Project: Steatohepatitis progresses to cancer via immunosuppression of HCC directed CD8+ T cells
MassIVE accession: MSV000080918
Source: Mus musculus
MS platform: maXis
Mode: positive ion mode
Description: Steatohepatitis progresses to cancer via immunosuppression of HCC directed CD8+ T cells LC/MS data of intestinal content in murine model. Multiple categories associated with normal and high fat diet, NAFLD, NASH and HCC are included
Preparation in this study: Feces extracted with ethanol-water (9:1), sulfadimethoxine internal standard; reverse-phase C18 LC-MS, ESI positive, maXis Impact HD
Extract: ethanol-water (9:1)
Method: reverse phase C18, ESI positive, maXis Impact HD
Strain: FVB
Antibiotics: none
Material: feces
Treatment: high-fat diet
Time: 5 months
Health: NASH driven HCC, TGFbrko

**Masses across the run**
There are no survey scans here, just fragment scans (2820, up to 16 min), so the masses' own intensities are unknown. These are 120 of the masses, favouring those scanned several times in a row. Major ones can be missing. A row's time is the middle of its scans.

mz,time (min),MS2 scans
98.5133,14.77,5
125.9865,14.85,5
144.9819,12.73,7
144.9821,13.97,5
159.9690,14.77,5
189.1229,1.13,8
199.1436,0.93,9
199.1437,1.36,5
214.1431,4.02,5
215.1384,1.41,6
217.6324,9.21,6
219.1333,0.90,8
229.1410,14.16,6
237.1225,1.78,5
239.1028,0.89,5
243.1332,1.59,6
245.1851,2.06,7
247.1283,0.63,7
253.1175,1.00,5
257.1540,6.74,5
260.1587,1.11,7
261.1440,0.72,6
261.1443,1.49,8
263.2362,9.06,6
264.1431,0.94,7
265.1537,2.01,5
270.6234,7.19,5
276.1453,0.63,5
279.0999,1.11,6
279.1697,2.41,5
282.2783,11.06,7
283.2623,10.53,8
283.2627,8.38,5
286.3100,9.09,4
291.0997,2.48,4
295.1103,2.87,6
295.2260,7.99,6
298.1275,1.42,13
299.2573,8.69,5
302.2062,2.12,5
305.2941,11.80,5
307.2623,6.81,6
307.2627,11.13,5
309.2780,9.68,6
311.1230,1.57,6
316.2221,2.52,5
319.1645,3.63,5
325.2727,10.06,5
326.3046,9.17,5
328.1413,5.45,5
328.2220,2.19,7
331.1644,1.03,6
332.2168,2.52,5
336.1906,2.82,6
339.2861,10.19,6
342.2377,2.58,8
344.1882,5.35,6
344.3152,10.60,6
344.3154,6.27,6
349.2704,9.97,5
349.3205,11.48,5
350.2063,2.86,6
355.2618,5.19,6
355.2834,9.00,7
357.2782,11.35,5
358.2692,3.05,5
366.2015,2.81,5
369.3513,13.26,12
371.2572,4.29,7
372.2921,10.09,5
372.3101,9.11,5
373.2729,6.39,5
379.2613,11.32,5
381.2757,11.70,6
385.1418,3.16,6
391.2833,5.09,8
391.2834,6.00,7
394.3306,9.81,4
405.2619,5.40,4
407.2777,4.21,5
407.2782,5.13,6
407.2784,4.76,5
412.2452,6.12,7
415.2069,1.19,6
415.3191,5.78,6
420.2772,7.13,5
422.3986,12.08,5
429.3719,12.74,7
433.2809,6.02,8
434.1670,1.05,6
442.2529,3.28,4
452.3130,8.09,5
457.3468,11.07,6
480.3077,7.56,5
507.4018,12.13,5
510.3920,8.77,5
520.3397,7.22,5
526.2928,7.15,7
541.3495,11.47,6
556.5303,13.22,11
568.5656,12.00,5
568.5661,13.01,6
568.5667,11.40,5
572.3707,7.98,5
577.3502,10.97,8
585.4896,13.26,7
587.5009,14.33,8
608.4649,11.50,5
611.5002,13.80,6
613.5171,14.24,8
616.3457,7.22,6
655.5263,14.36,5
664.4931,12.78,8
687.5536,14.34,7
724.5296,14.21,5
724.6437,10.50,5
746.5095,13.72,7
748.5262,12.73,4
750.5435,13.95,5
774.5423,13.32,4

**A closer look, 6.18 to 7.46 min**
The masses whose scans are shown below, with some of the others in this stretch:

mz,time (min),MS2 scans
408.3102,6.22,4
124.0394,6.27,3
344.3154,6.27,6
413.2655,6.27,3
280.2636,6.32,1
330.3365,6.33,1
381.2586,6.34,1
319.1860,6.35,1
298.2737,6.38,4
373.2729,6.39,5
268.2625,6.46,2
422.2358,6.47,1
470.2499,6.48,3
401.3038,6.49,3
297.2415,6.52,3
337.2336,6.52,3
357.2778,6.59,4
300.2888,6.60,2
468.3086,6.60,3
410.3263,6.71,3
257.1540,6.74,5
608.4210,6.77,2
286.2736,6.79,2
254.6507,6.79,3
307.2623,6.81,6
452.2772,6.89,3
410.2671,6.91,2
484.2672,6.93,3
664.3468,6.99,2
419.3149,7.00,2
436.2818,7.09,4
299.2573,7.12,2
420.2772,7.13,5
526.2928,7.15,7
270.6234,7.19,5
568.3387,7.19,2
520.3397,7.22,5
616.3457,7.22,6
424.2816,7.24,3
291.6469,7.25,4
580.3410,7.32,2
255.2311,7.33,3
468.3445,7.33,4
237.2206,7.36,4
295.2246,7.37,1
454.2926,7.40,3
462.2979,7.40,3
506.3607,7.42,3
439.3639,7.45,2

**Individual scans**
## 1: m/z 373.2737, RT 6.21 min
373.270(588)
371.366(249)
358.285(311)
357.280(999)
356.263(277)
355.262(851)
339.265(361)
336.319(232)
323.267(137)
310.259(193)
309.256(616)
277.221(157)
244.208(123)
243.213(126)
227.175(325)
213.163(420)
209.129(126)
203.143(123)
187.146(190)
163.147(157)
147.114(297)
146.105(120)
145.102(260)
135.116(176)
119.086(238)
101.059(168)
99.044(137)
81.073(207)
By mass alone: 145.102 C11H13+, 119.086 C9H11+.

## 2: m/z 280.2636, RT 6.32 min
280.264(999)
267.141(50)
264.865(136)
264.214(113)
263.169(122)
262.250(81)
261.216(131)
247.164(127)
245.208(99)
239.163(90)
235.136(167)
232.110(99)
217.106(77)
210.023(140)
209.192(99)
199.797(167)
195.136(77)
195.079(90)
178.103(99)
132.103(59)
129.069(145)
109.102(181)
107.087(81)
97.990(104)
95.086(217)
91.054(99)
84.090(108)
Tentative composition C18H34NO+.

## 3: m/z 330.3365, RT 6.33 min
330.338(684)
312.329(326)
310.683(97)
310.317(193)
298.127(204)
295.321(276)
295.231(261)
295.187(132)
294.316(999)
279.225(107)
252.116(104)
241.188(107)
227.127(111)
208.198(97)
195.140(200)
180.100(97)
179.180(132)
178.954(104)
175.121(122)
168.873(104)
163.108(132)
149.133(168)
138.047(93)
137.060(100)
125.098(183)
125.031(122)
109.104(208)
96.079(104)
Tentative composition C20H44NO2+.

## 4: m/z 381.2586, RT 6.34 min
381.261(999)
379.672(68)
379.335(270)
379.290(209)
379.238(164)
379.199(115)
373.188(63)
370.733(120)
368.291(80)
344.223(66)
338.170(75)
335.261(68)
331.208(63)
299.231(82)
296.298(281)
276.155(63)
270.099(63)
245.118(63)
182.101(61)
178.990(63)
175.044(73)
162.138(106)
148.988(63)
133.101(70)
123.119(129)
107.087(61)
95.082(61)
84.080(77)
By mass alone: 133.101 C10H13+.

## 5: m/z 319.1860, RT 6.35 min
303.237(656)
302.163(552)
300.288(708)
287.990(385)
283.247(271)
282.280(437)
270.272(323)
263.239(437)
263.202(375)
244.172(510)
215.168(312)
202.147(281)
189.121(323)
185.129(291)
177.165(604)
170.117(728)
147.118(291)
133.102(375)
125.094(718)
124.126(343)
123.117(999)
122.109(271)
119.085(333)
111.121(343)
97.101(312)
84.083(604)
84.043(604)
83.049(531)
By mass alone: 123.117 C9H15+, 119.085 C9H11+, 97.101 C7H13+.

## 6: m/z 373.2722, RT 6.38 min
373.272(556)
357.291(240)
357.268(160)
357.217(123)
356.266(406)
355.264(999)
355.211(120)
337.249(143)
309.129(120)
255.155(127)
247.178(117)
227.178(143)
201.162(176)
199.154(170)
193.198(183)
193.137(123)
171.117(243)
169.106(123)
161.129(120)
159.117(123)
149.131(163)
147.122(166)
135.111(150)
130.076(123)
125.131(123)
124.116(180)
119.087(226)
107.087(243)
Neutral losses: H2O to 355.264. By mass alone: 171.117 C13H15+, 159.117 C12H15+.

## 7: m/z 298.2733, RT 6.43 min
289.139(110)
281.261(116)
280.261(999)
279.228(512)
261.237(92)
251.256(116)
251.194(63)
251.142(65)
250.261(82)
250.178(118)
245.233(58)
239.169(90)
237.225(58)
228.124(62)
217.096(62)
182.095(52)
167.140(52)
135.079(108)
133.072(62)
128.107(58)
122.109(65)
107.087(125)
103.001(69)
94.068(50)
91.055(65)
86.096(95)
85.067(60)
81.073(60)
Composition C18H36NO2+; not identified further.

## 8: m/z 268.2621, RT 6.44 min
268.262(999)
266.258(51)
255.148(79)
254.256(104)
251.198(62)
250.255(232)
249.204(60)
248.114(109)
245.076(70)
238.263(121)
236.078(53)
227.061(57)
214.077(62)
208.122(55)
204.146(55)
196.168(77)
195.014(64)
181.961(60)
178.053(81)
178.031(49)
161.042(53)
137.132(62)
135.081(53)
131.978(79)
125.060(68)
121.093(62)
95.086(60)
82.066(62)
By mass alone: 95.086 C7H11+.

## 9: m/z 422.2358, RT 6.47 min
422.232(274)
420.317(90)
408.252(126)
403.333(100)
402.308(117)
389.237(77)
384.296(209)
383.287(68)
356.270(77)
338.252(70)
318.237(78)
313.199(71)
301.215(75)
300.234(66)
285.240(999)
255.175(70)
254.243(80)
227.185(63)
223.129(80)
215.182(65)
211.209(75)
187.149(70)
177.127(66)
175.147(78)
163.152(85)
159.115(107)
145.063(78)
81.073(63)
Tentative composition C23H36NO4S+. This scan alone may not settle the call.

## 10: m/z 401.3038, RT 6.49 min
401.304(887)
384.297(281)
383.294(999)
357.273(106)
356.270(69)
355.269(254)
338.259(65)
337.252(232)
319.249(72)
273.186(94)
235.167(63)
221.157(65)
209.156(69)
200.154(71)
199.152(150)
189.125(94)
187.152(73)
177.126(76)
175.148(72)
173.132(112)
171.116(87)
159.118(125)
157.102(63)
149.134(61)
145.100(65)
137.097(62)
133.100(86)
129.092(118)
Composition C26H41O3+; not identified further. This scan alone may not settle the call. Confidence 0.95.
Peak formulas, by exact mass:
- 129.092 C7H13O2+
- 137.097 C9H13O+
- 157.102 C12H13+
- 159.118 C12H15+
- 173.132 C13H17+
- 175.148 C13H19+
- 273.186 C18H25O2+
- 337.252 C24H33O+
- 383.294 C26H39O2+ loss of H2O
- 401.304 precursor

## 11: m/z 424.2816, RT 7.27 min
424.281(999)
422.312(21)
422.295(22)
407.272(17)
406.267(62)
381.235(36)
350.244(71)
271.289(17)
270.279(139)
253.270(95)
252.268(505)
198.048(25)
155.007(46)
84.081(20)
Tentative composition C20H43NO6P+. This scan alone may not settle the call.

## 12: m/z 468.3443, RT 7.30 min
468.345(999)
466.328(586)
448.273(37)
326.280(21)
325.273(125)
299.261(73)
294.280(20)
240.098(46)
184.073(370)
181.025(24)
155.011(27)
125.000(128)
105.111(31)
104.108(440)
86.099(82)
Composition C23H51NO6P+; not identified further. Confidence 1.00.
Peak formulas, by exact mass:
- 104.108 C5H14NO+
- 125.000 C2H6O4P+
- 155.011 C3H8O5P+
- 184.073 C5H15NO4P+
- 299.261 C21H33N+•
- 325.273 C20H37O3+
- 468.345 precursor

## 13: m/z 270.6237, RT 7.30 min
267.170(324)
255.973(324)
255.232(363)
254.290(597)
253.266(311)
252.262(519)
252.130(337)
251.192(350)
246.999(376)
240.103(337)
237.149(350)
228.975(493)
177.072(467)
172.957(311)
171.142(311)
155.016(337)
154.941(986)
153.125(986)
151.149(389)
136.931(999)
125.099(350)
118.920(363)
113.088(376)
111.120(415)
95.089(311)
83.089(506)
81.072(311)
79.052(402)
Likely inorganic or metal-containing ion. This scan alone may not settle the call. Confidence 0.78.

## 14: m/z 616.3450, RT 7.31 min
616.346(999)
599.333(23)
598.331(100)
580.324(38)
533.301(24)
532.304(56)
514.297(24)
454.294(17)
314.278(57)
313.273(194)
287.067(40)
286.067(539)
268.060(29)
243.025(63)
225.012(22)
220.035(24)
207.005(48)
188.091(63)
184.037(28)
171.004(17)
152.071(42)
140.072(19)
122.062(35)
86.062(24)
Ion C27H55NO12P+, likely [M+H]+ of C27H54NO12P; structure open.

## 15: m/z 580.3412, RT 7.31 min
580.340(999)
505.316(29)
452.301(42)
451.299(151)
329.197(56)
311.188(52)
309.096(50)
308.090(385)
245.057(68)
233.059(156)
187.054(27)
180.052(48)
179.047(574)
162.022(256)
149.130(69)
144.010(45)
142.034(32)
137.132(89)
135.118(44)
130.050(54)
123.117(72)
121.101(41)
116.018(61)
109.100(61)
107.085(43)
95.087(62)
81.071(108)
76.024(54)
Tentatively CC(C)=CCCC(C)=CCCC(C)=CCCC(C)=CCSCC(NC(=O)CCC(N)C(=O)O)C(=O)NCC(=O)O or a related isomer (C30H49N3O6S, [M+H]+). Confidence 0.64. Class: Carboxylic acids and derivatives.
Peak formulas, by exact mass:
- 81.071 C6H9+
- 95.087 C7H11+
- 107.085 C8H11+
- 109.100 C8H13+
- 116.018 C4H6NOS+
- 121.101 C9H13+
- 123.117 C9H15+
- 130.050 C5H8NO3+
- 137.132 C10H17+
- 162.022 C5H8NO3S+
- 245.057 C12H9N2O4+
- 308.090 C13H14N3O6+
- 329.197 C17H29O6+
- 451.299 C25H43N2O3S+
- 580.340 precursor

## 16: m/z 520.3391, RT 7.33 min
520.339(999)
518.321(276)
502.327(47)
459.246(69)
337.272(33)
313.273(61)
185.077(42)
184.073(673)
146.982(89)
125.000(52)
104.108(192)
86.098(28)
A weak lead: LPC 18:2, C26H50NO7P, [M+H]+. This scan alone may not settle the call. Confidence 0.69.
Peak formulas, by exact mass:
- 104.108 C5H14NO+
- 125.000 C2H6O4P+
- 313.273 C19H37O3+
- 520.339 precursor

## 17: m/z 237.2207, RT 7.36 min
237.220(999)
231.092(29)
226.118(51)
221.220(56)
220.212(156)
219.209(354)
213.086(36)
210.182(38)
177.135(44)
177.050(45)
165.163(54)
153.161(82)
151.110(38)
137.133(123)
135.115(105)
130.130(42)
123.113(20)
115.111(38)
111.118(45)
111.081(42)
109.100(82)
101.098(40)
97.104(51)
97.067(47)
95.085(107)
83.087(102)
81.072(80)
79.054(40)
By mass alone: 137.133 C10H17+, 111.081 C7H11O+, 95.085 C7H11+, 79.054 C6H7+.

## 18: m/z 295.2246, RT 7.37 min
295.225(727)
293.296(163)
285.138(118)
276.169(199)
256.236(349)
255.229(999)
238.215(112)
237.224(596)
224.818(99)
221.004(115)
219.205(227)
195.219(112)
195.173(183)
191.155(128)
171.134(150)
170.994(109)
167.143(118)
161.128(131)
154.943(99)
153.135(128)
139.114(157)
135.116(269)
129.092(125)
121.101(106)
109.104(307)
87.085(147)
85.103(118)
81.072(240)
Tentative composition C16H32NaO3+. Another ion of the same compound would help confirm this. Some main peaks are unassigned, so the spectrum may be mixed.

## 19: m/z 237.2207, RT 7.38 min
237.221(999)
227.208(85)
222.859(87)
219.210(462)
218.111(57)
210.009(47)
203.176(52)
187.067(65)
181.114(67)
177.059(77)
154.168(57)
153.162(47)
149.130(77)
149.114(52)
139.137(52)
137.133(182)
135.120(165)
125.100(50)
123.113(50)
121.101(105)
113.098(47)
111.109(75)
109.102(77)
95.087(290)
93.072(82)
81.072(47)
Composition C16H29O+; not identified further.

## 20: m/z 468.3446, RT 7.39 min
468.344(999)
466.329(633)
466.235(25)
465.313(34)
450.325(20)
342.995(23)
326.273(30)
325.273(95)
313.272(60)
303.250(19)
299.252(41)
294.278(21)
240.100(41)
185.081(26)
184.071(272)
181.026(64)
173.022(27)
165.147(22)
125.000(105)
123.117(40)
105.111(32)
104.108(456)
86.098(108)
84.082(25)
Composition C23H51NO6P+; not identified further.

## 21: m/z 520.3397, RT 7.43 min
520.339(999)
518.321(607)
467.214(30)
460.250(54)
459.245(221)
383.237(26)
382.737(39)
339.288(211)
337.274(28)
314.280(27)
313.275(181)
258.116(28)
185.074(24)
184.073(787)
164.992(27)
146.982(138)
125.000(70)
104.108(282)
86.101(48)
A weak lead: LPC 18:2, C26H50NO7P, [M+H]+. This scan alone may not settle the call. Confidence 0.69.
Peak formulas, by exact mass:
- 104.108 C5H14NO+
- 125.000 C2H6O4P+
- 184.073 C5H15NO4P+
- 313.275 C19H37O3+
- 520.339 precursor

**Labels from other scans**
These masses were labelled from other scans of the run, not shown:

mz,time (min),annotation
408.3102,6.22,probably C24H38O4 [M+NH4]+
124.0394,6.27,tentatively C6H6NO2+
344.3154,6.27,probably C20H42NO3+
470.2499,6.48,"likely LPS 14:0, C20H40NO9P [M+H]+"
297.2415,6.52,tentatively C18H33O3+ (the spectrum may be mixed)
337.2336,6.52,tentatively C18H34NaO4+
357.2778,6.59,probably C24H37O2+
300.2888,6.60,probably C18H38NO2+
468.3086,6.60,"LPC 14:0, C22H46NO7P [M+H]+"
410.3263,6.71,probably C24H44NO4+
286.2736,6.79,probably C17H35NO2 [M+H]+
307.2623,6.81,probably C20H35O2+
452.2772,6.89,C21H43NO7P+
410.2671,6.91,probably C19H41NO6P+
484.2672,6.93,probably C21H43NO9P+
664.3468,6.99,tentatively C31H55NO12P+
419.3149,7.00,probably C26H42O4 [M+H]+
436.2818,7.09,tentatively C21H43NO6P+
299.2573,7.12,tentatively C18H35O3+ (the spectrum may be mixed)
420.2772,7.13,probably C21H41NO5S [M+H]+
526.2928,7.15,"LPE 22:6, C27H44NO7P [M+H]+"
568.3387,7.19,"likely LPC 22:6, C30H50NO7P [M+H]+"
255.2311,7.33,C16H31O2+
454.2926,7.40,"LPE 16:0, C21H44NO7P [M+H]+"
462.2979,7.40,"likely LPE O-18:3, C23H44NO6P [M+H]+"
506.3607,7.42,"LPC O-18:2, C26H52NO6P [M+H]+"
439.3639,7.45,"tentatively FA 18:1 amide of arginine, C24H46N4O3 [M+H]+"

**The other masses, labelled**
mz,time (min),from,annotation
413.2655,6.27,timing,probably [M+Na]+ of the molecule that gives 408.3102 (C24H38O4)
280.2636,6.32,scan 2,tentatively C18H34NO+
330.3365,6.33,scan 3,tentatively C20H44NO2+
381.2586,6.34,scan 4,not assigned
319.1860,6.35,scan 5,not assigned
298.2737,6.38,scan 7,probably C18H36NO2+
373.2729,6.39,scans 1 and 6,not assigned
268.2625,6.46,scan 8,not assigned
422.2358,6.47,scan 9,tentatively C23H36NO4S+
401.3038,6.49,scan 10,probably C26H41O3+
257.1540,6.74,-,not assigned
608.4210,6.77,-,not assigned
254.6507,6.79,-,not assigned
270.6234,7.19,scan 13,probably an inorganic or metal-containing ion
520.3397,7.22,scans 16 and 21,"tentatively LPC 18:2, C26H50NO7P [M+H]+"
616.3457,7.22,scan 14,probably C27H54NO12P [M+H]+
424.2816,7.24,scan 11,tentatively C20H43NO6P+
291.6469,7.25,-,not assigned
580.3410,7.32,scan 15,"tentatively CC(C)=CCCC(C)=CCCC(C)=CCCC(C)=CCSCC(NC(=O)CCC(N)C(=O)O)C(=O)NCC(=O)O or an isomer, C30H49N3O6S [M+H]+"
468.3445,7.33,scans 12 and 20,C23H51NO6P+
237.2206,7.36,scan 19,probably C16H29O+
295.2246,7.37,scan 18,tentatively C16H32NaO3+ (the spectrum may be mixed)

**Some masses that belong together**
- At 6.22 min, 2 masses probably come from one molecule, C24H38O4: 408.3102 [M+NH4]+ and 413.2655 [M+Na]+.